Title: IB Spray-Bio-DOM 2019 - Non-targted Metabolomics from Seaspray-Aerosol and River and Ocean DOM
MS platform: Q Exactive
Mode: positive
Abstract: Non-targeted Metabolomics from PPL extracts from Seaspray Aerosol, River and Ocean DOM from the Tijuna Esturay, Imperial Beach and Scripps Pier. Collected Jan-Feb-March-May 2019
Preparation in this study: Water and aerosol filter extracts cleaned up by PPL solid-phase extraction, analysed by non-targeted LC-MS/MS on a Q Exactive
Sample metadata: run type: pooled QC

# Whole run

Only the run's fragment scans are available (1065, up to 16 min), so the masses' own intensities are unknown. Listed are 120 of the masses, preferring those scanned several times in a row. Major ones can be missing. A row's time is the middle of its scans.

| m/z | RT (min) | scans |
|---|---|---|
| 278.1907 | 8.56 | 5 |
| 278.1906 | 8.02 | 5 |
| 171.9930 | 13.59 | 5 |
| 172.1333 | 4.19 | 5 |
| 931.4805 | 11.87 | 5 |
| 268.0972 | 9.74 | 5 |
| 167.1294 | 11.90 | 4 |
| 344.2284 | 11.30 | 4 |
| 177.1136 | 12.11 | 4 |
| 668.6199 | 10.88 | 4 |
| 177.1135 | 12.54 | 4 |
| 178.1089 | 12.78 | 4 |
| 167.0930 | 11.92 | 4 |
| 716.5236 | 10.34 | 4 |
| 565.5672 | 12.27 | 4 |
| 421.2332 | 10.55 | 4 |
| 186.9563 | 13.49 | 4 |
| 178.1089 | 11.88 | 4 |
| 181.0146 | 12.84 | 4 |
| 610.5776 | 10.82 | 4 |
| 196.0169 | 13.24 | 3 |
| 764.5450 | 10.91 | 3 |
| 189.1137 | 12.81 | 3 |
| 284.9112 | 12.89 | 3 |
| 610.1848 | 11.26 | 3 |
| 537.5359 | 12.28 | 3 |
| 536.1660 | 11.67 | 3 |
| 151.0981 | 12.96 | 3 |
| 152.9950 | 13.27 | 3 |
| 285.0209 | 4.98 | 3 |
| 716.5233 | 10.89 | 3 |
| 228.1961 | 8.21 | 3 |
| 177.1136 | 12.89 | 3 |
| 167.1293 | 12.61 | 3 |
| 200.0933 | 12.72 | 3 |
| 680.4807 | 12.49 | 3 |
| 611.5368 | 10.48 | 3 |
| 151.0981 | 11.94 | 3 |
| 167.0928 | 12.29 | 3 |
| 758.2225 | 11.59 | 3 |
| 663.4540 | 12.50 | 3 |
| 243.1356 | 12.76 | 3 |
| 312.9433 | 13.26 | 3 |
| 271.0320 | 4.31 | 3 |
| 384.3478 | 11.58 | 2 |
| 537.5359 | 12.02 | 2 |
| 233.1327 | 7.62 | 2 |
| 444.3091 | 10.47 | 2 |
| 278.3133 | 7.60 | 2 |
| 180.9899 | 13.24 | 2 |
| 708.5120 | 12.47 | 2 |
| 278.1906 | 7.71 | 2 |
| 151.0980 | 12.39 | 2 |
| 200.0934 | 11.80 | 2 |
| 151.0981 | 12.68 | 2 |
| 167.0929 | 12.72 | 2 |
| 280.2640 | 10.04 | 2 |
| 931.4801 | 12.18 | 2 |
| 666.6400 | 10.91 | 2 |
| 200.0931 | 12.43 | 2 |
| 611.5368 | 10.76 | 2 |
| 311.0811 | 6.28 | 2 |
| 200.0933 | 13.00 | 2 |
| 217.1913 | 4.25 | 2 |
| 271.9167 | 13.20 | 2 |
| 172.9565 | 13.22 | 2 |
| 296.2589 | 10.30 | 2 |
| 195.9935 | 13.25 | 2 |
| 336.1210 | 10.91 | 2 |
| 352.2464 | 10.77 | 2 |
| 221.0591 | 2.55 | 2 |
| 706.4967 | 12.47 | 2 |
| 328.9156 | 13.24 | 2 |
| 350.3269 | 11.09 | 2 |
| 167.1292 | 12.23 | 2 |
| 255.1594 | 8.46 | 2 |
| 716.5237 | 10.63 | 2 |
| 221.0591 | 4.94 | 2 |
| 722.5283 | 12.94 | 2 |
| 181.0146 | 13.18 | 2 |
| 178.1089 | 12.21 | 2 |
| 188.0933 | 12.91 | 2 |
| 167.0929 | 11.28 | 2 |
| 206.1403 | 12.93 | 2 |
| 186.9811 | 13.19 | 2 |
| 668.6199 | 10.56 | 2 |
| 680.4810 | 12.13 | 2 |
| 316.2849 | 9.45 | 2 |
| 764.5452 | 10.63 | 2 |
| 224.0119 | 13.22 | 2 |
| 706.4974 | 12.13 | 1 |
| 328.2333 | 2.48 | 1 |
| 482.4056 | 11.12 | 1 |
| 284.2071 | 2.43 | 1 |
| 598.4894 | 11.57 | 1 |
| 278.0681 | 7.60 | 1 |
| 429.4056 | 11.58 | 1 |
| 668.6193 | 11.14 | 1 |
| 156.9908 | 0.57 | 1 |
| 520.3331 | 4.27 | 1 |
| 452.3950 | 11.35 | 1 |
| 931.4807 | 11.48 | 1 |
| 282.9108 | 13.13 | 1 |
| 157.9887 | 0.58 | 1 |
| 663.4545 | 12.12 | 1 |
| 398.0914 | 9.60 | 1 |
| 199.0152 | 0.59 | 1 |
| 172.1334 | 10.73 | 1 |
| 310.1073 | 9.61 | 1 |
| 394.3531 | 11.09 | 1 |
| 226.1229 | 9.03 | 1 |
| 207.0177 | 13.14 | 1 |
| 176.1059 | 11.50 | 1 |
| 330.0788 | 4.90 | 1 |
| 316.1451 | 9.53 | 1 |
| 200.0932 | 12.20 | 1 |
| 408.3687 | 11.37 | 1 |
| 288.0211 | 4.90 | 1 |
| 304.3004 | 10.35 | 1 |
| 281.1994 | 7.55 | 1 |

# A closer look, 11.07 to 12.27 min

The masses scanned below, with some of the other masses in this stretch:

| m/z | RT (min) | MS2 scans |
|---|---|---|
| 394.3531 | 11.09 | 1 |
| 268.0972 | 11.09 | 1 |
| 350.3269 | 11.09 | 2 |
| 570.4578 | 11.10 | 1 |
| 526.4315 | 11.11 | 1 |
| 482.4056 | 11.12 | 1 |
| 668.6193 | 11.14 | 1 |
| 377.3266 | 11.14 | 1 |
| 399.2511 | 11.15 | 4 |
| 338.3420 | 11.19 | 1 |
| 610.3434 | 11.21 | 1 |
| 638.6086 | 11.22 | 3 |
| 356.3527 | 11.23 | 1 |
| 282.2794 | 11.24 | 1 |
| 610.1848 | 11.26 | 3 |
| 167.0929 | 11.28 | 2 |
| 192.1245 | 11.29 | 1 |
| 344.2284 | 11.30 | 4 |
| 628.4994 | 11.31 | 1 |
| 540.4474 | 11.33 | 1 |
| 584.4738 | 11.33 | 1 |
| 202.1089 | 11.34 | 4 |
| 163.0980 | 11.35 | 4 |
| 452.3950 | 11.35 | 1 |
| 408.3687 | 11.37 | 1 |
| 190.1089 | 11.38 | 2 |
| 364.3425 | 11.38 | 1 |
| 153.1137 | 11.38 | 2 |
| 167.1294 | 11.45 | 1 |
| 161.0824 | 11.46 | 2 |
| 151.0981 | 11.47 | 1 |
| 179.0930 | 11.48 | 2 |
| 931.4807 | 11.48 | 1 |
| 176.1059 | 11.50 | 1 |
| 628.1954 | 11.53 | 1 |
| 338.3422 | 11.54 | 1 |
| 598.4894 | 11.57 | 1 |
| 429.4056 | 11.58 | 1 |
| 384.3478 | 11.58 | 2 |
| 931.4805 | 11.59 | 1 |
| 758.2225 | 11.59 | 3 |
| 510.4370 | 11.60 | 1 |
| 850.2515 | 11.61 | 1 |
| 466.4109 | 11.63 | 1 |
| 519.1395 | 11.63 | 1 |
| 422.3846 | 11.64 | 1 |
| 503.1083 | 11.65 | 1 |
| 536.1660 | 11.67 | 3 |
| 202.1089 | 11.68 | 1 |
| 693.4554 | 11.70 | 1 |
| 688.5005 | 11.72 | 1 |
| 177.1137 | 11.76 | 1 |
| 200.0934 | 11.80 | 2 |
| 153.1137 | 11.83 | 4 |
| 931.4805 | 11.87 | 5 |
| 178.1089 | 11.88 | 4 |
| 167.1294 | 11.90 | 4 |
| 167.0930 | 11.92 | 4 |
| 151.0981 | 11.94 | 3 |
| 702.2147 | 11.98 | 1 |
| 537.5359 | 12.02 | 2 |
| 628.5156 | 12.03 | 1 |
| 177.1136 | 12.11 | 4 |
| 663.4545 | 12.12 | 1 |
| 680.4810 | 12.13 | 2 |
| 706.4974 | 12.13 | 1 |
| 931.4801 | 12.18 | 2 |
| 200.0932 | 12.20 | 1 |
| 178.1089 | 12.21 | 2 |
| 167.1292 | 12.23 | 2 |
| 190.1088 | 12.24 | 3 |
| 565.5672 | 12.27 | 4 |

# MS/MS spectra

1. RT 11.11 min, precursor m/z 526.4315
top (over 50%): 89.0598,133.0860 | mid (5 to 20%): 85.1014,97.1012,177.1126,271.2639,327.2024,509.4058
C27H60NO8+; most likely C27H56O8 as [M+NH4]+. No structure assigned.
Peak assignments:
85.1014 = C6H13+
97.1012 = C7H13+
271.2639 = C17H35O2+
327.2024 = C14H31O8+
509.4058 = C27H57O8+ loss of NH3
Possible structures for C27H56O8 [M+NH4]+ (probability):
CCCCCCCCCCCCCOCCOCCOCCOCCOCCOCCOCCO: 0.19
CCCCCCCCCCCC(C)OCCOCCOCCOCCOCCOCCOCCO (in silico): 0.10
none of these: 0.71

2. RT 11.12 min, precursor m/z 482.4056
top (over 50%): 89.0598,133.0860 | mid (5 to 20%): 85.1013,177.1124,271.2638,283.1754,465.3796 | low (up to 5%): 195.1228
C25H56NO7+; most likely C25H52O7 as [M+NH4]+. No structure assigned.
Peak assignments:
85.1013 = C6H13+
195.1228 = C8H19O5+
283.1754 = C12H27O7+
465.3796 = C25H53O7+ loss of NH3

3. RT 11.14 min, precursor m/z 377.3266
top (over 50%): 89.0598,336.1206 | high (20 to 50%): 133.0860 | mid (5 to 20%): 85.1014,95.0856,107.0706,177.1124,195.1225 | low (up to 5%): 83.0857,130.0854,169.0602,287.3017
C21H45O5+; most likely C21H44O5 as [M+H]+. No structure assigned.
Peak assignments:
83.0857 = C6H11+
85.1014 = C6H13+
95.0856 = C7H11+
107.0706 = C4H11O3+
195.1225 = C8H19O5+
Possible structures for C21H44O5 [M+H]+ (probability):
2-[2-[2-(2-tridecoxyethoxy)ethoxy]ethoxy]ethanol, CCCCCCCCCCCCCOCCOCCOCCOCCO: 0.46
2-[2-[2-[2-(11-methyldodecoxy)ethoxy]ethoxy]ethoxy]ethanol, CC(C)CCCCCCCCCCOCCOCCOCCOCCO: 0.04
none of these: 0.50

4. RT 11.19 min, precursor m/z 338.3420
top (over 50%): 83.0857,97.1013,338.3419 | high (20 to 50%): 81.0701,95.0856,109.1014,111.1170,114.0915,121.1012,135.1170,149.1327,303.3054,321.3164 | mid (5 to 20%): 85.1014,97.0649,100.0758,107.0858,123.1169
The ion is C22H44NO+.
Peak assignments:
81.0701 = C6H9+
83.0857 = C6H11+
85.1014 = C6H13+
95.0856 = C7H11+
97.0649 = C6H9O+
97.1013 = C7H13+
100.0758 = C5H10NO+
107.0858 = C8H11+
109.1014 = C8H13+
111.1170 = C8H15+
114.0915 = C6H12NO+
121.1012 = C9H13+
123.1169 = C9H15+
135.1170 = C10H15+
149.1327 = C11H17+
303.3054 = C22H39+ loss of H2O + NH3
321.3164 = C22H41O+ loss of NH3
338.3419 = precursor

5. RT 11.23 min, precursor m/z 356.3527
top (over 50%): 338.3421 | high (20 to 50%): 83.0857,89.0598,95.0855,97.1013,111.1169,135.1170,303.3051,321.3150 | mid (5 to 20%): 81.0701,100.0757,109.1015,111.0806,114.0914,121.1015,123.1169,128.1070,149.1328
The ion is C22H46NO2+.
Peak assignments:
81.0701 = C6H9+
83.0857 = C6H11+
95.0855 = C7H11+
97.1013 = C7H13+
100.0757 = C5H10NO+
109.1015 = C8H13+
111.0806 = C7H11O+
111.1169 = C8H15+
114.0914 = C6H12NO+
121.1015 = C9H13+
123.1169 = C9H15+
128.1070 = C7H14NO+
135.1170 = C10H15+
149.1328 = C11H17+
303.3051 = C22H39+ loss of 2 H2O + NH3
321.3150 = C22H41O+ loss of H2O + NH3
338.3421 = C22H44NO+ loss of H2O

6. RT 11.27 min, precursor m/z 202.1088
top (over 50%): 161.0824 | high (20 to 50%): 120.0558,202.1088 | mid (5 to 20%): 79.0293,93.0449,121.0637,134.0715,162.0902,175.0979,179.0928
The ion is C10H12N5+.
Peak assignments:
79.0293 = C4H3N2+
93.0449 = C5H5N2+
120.0558 = C6H6N3+ loss of C4H6N2
134.0715 = C7H8N3+ loss of C3H4N2
161.0824 = C8H9N4+ loss of C2H3N
175.0979 = C9H11N4+ loss of HCN
202.1088 = precursor

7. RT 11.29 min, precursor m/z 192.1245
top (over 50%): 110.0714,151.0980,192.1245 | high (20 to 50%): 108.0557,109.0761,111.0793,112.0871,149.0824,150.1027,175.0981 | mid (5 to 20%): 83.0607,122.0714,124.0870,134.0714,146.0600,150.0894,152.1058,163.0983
The ion is C9H14N5+.
Peak assignments:
83.0607 = C4H7N2+
108.0557 = C5H6N3+ loss of C4H8N2
109.0761 = C6H9N2+ loss of C3H5N3
110.0714 = C5H8N3+ loss of C4H6N2
112.0871 = C5H10N3+ loss of C4H4N2
122.0714 = C6H8N3+ loss of C3H6N2
124.0870 = C6H10N3+ loss of C3H4N2
134.0714 = C7H8N3+ loss of C2H6N2
149.0824 = C7H9N4+ loss of C2H5N
150.0894 = C7H10N4+•
150.1027 = C8H12N3+ loss of CH2N2
151.0980 = C7H11N4+ loss of C2H3N
152.1058 = C7H12N4+•
163.0983 = C8H11N4+ loss of CH3N
175.0981 = C9H11N4+ loss of NH3
192.1245 = precursor

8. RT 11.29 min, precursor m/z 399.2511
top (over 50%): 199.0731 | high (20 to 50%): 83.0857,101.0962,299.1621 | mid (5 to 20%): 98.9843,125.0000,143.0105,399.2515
Level 2: Tri(butoxyethyl)phosphate | C18H39O7P | [M+H]+ | CCCCOCCOP(=O)(OCCOCCCC)OCCOCCCC Stereochemistry is not determined.
Peak assignments:
83.0857 = C6H11+
98.9843 = H4O4P+
101.0962 = C6H13O+ (*CCOCCCC)
125.0000 = C2H6O4P+
143.0105 = C2H8O5P+
199.0731 = C6H16O5P+
299.1621 = C12H28O6P+ (*OP(=O)(OCCOCCCC)OCCOCCCC)
399.2515 = precursor

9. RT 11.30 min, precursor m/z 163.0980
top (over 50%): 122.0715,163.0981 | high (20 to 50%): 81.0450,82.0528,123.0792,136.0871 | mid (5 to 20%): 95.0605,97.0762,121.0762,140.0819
The ion is C8H11N4+.
Peak assignments:
81.0450 = C4H5N2+ loss of C4H6N2
95.0605 = C5H7N2+ loss of C3H4N2
97.0762 = C5H9N2+ loss of C3H2N2
121.0762 = C7H9N2+ loss of CH2N2
122.0715 = C6H8N3+ loss of C2H3N
123.0792 = C6H9N3+•
136.0871 = C7H10N3+ loss of HCN
163.0981 = precursor

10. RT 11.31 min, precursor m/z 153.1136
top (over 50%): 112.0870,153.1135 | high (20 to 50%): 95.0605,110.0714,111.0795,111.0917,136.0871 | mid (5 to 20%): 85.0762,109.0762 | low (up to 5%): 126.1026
The ion is C7H13N4+.
Peak assignments:
85.0762 = C4H9N2+ loss of C3H4N2
95.0605 = C5H7N2+ loss of C2H6N2
109.0762 = C6H9N2+ loss of CH4N2
110.0714 = C5H8N3+ loss of C2H5N
111.0917 = C6H11N2+ loss of CH2N2
112.0870 = C5H10N3+ loss of C2H3N
126.1026 = C6H12N3+ loss of HCN
136.0871 = C7H10N3+ loss of NH3
153.1135 = precursor

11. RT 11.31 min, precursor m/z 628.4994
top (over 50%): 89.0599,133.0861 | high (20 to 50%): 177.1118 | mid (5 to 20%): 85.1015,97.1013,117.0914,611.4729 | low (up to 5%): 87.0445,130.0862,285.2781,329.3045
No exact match. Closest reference: Polidocanol, CCCCCCCCCCCCOCCOCCOCCOCCOCCOCCOCCOCCOCCO ([M+NH4]+ 600.4681), shifted by +28.0313 (+C2H4). Ion C32H70NO10+, neutral C32H66O10. Probably C2H4 more (chain two carbons longer, or two methyls); the site is not known. Treat the relationship as a lead only.
Peak assignments:
85.1015 = C6H13+
87.0445 = C4H7O2+
89.0599 = C4H9O2+
97.1013 = C7H13+
117.0914 = C6H13O2+
133.0861 = C6H13O3+
177.1118 = C8H17O4+
329.3045 = C20H41O3+
611.4729 = C32H67O10+ loss of NH3

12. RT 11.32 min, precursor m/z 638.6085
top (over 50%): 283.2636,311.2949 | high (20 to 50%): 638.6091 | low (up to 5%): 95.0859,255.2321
The ion is C40H80NO4+.
Peak assignments:
95.0859 = C7H11+
255.2321 = C16H31O2+
283.2636 = C18H35O2+
311.2949 = C20H39O2+
638.6091 = precursor

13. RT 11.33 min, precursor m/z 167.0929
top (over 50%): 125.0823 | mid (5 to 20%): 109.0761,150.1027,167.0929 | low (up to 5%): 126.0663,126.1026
The ion is C7H11N4O+.
Peak assignments:
109.0761 = C6H9N2+ loss of CH2N2O
125.0823 = C5H9N4+ loss of C2H2O
126.0663 = C5H8N3O+ loss of C2H3N
167.0929 = precursor

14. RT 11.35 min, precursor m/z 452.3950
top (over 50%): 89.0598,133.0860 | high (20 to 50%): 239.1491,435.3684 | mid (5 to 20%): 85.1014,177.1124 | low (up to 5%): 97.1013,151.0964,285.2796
C24H54NO6+; most likely C24H50O6 as [M+NH4]+. No structure assigned.
Peak assignments:
85.1014 = C6H13+
97.1013 = C7H13+
151.0964 = C6H15O4+
239.1491 = C10H23O6+
435.3684 = C24H51O6+ loss of NH3
Possible structures for C24H50O6 [M+NH4]+ (probability):
CCCCCCCCCCCCCCOCCOCCOCCOCCOCCO: 0.50
none of these: 0.50

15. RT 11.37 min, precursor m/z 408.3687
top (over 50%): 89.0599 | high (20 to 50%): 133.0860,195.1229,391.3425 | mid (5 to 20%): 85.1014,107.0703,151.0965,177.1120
C22H50NO5+; most likely C22H46O5 as [M+NH4]+. No structure assigned.
Peak assignments:
85.1014 = C6H13+
107.0703 = C4H11O3+
151.0965 = C6H15O4+
195.1229 = C8H19O5+
391.3425 = C22H47O5+ loss of NH3
Possible structures for C22H46O5 [M+NH4]+ (probability):
2-[2-[2-(2-tetradecoxyethoxy)ethoxy]ethoxy]ethanol, CCCCCCCCCCCCCCOCCOCCOCCOCCO: 0.56
none of these: 0.44

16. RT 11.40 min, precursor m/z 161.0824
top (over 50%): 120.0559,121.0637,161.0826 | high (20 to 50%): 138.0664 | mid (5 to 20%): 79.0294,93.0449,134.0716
The ion is C8H9N4+.
Peak assignments:
79.0294 = C4H3N2+ loss of C4H6N2
93.0449 = C5H5N2+ loss of C3H4N2
120.0559 = C6H6N3+ loss of C2H3N
121.0637 = C6H7N3+•
134.0716 = C7H8N3+ loss of HCN
161.0826 = precursor

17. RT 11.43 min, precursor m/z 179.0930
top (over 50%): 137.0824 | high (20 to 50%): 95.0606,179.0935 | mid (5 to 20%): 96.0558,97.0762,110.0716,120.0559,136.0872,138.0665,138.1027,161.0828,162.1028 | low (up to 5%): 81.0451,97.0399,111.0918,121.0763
The ion is C8H11N4O+.
Peak assignments:
81.0451 = C4H5N2+ loss of C4H6N2O
95.0606 = C5H7N2+ loss of C3H4N2O
96.0558 = C4H6N3+ loss of C4H5NO
97.0399 = C4H5N2O+ loss of C4H6N2
97.0762 = C5H9N2+ loss of C3H2N2O
110.0716 = C5H8N3+ loss of C3H3NO
111.0918 = C6H11N2+ loss of C2N2O
120.0559 = C6H6N3+ loss of C2H5NO
121.0763 = C7H9N2+ loss of CH2N2O
136.0872 = C7H10N3+ loss of HNCO
137.0824 = C6H9N4+ loss of C2H2O
138.0665 = C6H8N3O+ loss of C2H3N
161.0828 = C8H9N4+ loss of H2O
179.0935 = precursor

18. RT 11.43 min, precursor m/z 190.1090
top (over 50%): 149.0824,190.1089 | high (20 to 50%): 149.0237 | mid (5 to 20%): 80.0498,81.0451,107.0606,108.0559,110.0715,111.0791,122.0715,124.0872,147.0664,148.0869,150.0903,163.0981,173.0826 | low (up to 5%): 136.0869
The ion is C9H12N5+.
Peak assignments:
80.0498 = C5H6N+
81.0451 = C4H5N2+
107.0606 = C6H7N2+ loss of C3H5N3
108.0559 = C5H6N3+ loss of C4H6N2
110.0715 = C5H8N3+ loss of C4H4N2
122.0715 = C6H8N3+ loss of C3H4N2
124.0872 = C6H10N3+ loss of C3H2N2
136.0869 = C7H10N3+ loss of C2H2N2
147.0664 = C7H7N4+ loss of C2H5N
148.0869 = C8H10N3+ loss of CH2N2
149.0824 = C7H9N4+ loss of C2H3N
150.0903 = C7H10N4+•
163.0981 = C8H11N4+ loss of HCN
173.0826 = C9H9N4+ loss of NH3
190.1089 = precursor

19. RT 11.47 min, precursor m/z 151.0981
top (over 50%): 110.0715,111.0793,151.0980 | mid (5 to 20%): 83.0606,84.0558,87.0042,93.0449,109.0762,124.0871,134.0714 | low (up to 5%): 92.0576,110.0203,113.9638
The ion is C7H11N4+.
Peak assignments:
83.0606 = C4H7N2+ loss of C3H4N2
84.0558 = C3H6N3+ loss of C4H5N
93.0449 = C5H5N2+ loss of C2H6N2
109.0762 = C6H9N2+ loss of CH2N2
110.0715 = C5H8N3+ loss of C2H3N
124.0871 = C6H10N3+ loss of HCN
134.0714 = C7H8N3+ loss of NH3
151.0980 = precursor

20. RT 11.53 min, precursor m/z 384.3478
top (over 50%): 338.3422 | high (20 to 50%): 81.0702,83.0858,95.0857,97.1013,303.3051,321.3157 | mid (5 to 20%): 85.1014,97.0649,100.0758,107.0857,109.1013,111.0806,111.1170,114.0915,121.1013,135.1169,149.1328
C23H46NO3+; most likely C23H45NO3 as [M+H]+. No structure assigned.
Peak assignments:
81.0702 = C6H9+
83.0858 = C6H11+
85.1014 = C6H13+
95.0857 = C7H11+
97.0649 = C6H9O+
97.1013 = C7H13+
100.0758 = C5H10NO+
107.0857 = C8H11+
109.1013 = C8H13+
111.0806 = C7H11O+
111.1170 = C8H15+
114.0915 = C6H12NO+
121.1013 = C9H13+
135.1169 = C10H15+
149.1328 = C11H17+
303.3051 = C22H39+
321.3157 = C22H41O+ loss of CH5NO2
338.3422 = C22H44NO+ loss of CH2O2
Possible structures for C23H45NO3 [M+H]+ (probability):
23-amino-23-oxotricosanoic acid, NC(=O)CCCCCCCCCCCCCCCCCCCCCC(=O)O: 0.14
none of these: 0.86

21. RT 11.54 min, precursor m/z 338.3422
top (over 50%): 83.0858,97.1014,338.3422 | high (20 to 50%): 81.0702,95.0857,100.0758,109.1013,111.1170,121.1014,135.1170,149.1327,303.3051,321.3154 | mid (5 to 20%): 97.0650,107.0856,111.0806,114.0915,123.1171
The ion is C22H44NO+.
Peak assignments:
81.0702 = C6H9+
83.0858 = C6H11+
95.0857 = C7H11+
97.0650 = C6H9O+
97.1014 = C7H13+
100.0758 = C5H10NO+
107.0856 = C8H11+
109.1013 = C8H13+
111.0806 = C7H11O+
111.1170 = C8H15+
114.0915 = C6H12NO+
121.1014 = C9H13+
123.1171 = C9H15+
135.1170 = C10H15+
149.1327 = C11H17+
303.3051 = C22H39+ loss of H2O + NH3
321.3154 = C22H41O+ loss of NH3
338.3422 = precursor

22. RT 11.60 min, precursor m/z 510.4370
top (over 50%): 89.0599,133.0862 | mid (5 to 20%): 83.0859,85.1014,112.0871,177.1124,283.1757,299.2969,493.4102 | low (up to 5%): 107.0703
C27H60NO7+; most likely C27H56O7 as [M+NH4]+. No structure assigned.
Peak assignments:
83.0859 = C6H11+
85.1014 = C6H13+
107.0703 = C4H11O3+
283.1757 = C12H27O7+
493.4102 = C27H57O7+ loss of NH3
Possible structures for C27H56O7 [M+NH4]+ (probability):
CCCCCCCCCCCCCCCOCCOCCOCCOCCOCCOCCO: 0.50
none of these: 0.50

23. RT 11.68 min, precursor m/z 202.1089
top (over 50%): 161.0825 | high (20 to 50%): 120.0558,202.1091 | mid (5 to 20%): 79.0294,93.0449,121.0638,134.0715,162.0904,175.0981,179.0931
The ion is C10H12N5+.
Peak assignments:
79.0294 = C4H3N2+
93.0449 = C5H5N2+
120.0558 = C6H6N3+ loss of C4H6N2
134.0715 = C7H8N3+ loss of C3H4N2
161.0825 = C8H9N4+ loss of C2H3N
175.0981 = C9H11N4+ loss of HCN
202.1091 = precursor

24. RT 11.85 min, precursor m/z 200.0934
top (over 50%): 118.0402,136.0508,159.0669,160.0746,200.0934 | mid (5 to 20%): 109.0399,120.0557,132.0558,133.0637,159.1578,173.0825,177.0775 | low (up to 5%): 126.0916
The ion is C10H10N5+.
Peak assignments:
118.0402 = C6H4N3+ loss of C4H6N2
120.0557 = C6H6N3+ loss of C4H4N2
132.0558 = C7H6N3+ loss of C3H4N2
133.0637 = C7H7N3+•
159.0669 = C8H7N4+ loss of C2H3N
160.0746 = C8H8N4+•
173.0825 = C9H9N4+ loss of HCN
200.0934 = precursor

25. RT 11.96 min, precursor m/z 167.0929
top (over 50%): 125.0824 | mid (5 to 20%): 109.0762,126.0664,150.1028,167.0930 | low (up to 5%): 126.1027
The ion is C7H11N4O+.
Peak assignments:
109.0762 = C6H9N2+ loss of CH2N2O
125.0824 = C5H9N4+ loss of C2H2O
126.0664 = C5H8N3O+ loss of C2H3N
167.0930 = precursor

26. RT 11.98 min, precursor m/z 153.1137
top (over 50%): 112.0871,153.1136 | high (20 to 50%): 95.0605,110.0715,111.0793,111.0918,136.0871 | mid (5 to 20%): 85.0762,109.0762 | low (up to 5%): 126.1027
The ion is C7H13N4+.
Peak assignments:
85.0762 = C4H9N2+ loss of C3H4N2
95.0605 = C5H7N2+ loss of C2H6N2
109.0762 = C6H9N2+ loss of CH4N2
110.0715 = C5H8N3+ loss of C2H5N
111.0918 = C6H11N2+ loss of CH2N2
112.0871 = C5H10N3+ loss of C2H3N
126.1027 = C6H12N3+ loss of HCN
136.0871 = C7H10N3+ loss of NH3
153.1136 = precursor

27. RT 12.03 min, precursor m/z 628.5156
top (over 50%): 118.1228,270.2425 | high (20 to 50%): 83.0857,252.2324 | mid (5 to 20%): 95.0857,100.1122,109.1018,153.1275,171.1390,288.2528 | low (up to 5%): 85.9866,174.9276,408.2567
The ion is C36H70NO7+.
Peak assignments:
83.0857 = C6H11+
85.9866 = C2NO3+
95.0857 = C7H11+
100.1122 = C6H14N+
109.1018 = C8H13+
118.1228 = C6H16NO+
153.1275 = C10H17O+
171.1390 = C10H19O2+
252.2324 = C16H30NO+
270.2425 = C16H32NO2+

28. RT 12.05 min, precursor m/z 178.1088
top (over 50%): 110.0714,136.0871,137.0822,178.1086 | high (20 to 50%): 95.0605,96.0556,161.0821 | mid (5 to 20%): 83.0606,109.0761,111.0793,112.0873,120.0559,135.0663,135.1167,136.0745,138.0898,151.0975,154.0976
The ion is C8H12N5+.
Peak assignments:
83.0606 = C4H7N2+ loss of C4H5N3
95.0605 = C5H7N2+ loss of C3H5N3
96.0556 = C4H6N3+ loss of C4H6N2
109.0761 = C6H9N2+ loss of C2H3N3
110.0714 = C5H8N3+ loss of C3H4N2
112.0873 = C5H10N3+ loss of C3H2N2
120.0559 = C6H6N3+ loss of C2H6N2
135.0663 = C6H7N4+ loss of C2H5N
136.0745 = C6H8N4+•
136.0871 = C7H10N3+ loss of CH2N2
137.0822 = C6H9N4+ loss of C2H3N
151.0975 = C7H11N4+ loss of HCN
161.0821 = C8H9N4+ loss of NH3
178.1086 = precursor

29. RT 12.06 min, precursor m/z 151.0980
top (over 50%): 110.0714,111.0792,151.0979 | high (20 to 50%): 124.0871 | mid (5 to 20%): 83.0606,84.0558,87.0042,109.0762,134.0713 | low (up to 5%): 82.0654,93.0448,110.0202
The ion is C7H11N4+.
Peak assignments:
82.0654 = C5H8N+ loss of C2H3N3
83.0606 = C4H7N2+ loss of C3H4N2
84.0558 = C3H6N3+ loss of C4H5N
93.0448 = C5H5N2+ loss of C2H6N2
109.0762 = C6H9N2+ loss of CH2N2
110.0714 = C5H8N3+ loss of C2H3N
124.0871 = C6H10N3+ loss of HCN
134.0713 = C7H8N3+ loss of NH3
151.0979 = precursor

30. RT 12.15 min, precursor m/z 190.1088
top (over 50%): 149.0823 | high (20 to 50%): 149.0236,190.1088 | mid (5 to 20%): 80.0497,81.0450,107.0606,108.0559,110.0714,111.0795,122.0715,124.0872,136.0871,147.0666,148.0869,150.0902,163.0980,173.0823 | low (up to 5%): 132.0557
The ion is C9H12N5+.
Peak assignments:
80.0497 = C5H6N+
81.0450 = C4H5N2+
107.0606 = C6H7N2+ loss of C3H5N3
108.0559 = C5H6N3+ loss of C4H6N2
110.0714 = C5H8N3+ loss of C4H4N2
122.0715 = C6H8N3+ loss of C3H4N2
124.0872 = C6H10N3+ loss of C3H2N2
132.0557 = C7H6N3+ loss of C2H6N2
136.0871 = C7H10N3+ loss of C2H2N2
147.0666 = C7H7N4+ loss of C2H5N
148.0869 = C8H10N3+ loss of CH2N2
149.0823 = C7H9N4+ loss of C2H3N
150.0902 = C7H10N4+•
163.0980 = C8H11N4+ loss of HCN
173.0823 = C9H9N4+ loss of NH3
190.1088 = precursor

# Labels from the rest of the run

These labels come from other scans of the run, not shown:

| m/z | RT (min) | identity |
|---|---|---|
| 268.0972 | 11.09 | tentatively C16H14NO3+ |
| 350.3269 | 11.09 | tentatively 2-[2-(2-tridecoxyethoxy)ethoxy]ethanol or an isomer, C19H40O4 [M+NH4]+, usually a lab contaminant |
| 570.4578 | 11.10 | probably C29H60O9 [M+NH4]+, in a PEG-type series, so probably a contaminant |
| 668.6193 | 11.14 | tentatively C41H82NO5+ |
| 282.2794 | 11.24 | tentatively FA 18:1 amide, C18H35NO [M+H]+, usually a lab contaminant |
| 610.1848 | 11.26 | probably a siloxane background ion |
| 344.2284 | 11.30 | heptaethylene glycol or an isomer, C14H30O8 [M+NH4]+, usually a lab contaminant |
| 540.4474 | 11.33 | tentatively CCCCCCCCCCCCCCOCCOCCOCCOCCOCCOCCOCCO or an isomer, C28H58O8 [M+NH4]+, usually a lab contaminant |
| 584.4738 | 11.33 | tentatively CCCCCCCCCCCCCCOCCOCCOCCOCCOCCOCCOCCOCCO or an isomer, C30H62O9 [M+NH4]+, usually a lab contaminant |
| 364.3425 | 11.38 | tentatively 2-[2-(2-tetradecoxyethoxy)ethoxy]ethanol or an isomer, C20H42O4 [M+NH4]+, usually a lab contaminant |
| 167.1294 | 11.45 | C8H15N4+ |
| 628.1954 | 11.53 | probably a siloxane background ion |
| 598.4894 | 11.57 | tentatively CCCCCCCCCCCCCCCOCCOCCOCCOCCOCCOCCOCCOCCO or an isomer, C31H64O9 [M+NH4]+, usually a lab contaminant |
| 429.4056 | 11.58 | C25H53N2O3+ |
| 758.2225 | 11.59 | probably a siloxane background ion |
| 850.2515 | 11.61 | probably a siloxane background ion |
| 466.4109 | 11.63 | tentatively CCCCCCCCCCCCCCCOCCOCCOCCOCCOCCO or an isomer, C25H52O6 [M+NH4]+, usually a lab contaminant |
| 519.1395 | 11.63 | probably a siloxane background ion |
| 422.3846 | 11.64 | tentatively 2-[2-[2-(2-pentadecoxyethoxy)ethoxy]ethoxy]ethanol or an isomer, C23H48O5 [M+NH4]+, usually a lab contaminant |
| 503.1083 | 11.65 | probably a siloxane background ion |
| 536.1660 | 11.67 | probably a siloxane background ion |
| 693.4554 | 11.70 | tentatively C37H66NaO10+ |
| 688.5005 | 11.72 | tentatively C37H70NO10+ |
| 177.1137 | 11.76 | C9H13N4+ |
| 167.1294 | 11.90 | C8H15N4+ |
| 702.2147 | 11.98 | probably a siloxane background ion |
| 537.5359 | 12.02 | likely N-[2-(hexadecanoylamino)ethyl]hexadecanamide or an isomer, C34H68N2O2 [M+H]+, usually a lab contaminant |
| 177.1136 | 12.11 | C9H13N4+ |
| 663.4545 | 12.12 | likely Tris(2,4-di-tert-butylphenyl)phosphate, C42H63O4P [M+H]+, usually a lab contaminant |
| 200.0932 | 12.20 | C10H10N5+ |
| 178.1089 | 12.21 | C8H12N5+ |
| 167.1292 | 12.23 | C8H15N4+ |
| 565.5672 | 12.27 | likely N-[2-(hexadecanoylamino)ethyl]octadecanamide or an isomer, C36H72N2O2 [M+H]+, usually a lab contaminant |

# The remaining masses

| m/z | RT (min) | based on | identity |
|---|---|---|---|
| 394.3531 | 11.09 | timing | probably [M+NH4]+ of the molecule that gives 377.3266 (C21H44O5) |
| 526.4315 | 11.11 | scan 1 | probably C27H56O8 [M+NH4]+, in a PEG-type series, so probably a contaminant |
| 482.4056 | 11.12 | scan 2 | probably C25H52O7 [M+NH4]+, in a PEG-type series, so probably a contaminant |
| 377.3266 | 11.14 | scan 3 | probably C21H44O5 [M+H]+ |
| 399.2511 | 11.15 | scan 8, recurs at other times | putatively Tri(butoxyethyl)phosphate, C18H39O7P [M+H]+, usually a lab contaminant (perhaps background, or a peak's tail) |
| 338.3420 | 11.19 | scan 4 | C22H44NO+ |
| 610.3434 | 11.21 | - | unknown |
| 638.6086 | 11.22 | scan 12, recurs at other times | C40H80NO4+ (perhaps background, or a peak's tail) |
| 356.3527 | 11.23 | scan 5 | C22H46NO2+ |
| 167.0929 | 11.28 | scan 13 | C7H11N4O+ |
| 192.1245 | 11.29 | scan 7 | C9H14N5+ |
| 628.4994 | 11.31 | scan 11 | probably C32H66O10 [M+NH4]+, in a PEG-type series, so probably a contaminant |
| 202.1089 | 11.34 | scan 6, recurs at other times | C10H12N5+ (perhaps background, or a peak's tail) |
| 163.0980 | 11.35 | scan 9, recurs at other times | C8H11N4+ (perhaps background, or a peak's tail) |
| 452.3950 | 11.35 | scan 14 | probably C24H50O6 [M+NH4]+, in a PEG-type series, so probably a contaminant |
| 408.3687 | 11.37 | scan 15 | probably C22H46O5 [M+NH4]+, in a PEG-type series, so probably a contaminant |
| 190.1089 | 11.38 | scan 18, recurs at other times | C9H12N5+ (perhaps background, or a peak's tail) |
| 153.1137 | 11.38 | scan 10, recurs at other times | C7H13N4+ (perhaps background, or a peak's tail) |
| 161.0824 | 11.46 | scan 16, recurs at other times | C8H9N4+ (perhaps background, or a peak's tail) |
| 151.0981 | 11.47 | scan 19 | C7H11N4+ |
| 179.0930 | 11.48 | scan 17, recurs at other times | C8H11N4O+ (perhaps background, or a peak's tail) |
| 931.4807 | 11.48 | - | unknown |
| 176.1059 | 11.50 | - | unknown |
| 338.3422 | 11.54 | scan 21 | C22H44NO+ |
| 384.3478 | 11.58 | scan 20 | probably C23H45NO3 [M+H]+ |
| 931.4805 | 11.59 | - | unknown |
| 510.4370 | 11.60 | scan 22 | probably C27H56O7 [M+NH4]+ |
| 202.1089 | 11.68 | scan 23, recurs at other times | C10H12N5+ (perhaps background, or a peak's tail) |
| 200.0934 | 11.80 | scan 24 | C10H10N5+ |
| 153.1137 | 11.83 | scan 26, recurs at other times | C7H13N4+ (perhaps background, or a peak's tail) |
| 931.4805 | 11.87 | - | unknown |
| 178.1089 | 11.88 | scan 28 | C8H12N5+ |
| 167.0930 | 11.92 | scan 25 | C7H11N4O+ |
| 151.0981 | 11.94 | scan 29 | C7H11N4+ |
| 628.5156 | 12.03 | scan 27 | C36H70NO7+ |
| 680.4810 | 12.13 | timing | probably [M+NH4]+ of the molecule that gives 663.4545 (likely Tris(2,4-di-tert-butylphenyl)phosphate), usually a lab contaminant |
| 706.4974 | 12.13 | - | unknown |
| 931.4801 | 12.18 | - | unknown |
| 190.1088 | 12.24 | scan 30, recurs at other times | C9H12N5+ (perhaps background, or a peak's tail) |

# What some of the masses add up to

- At 11.14 min, 2 masses probably come from one molecule, C21H44O5: 377.3266 [M+H]+ and 394.3531 [M+NH4]+.
- At 12.12 min, 2 masses probably come from one molecule, likely Tris(2,4-di-tert-butylphenyl)phosphate (C42H63O4P), usually a lab contaminant: 663.4545 [M+H]+ and 680.4810 [M+NH4]+.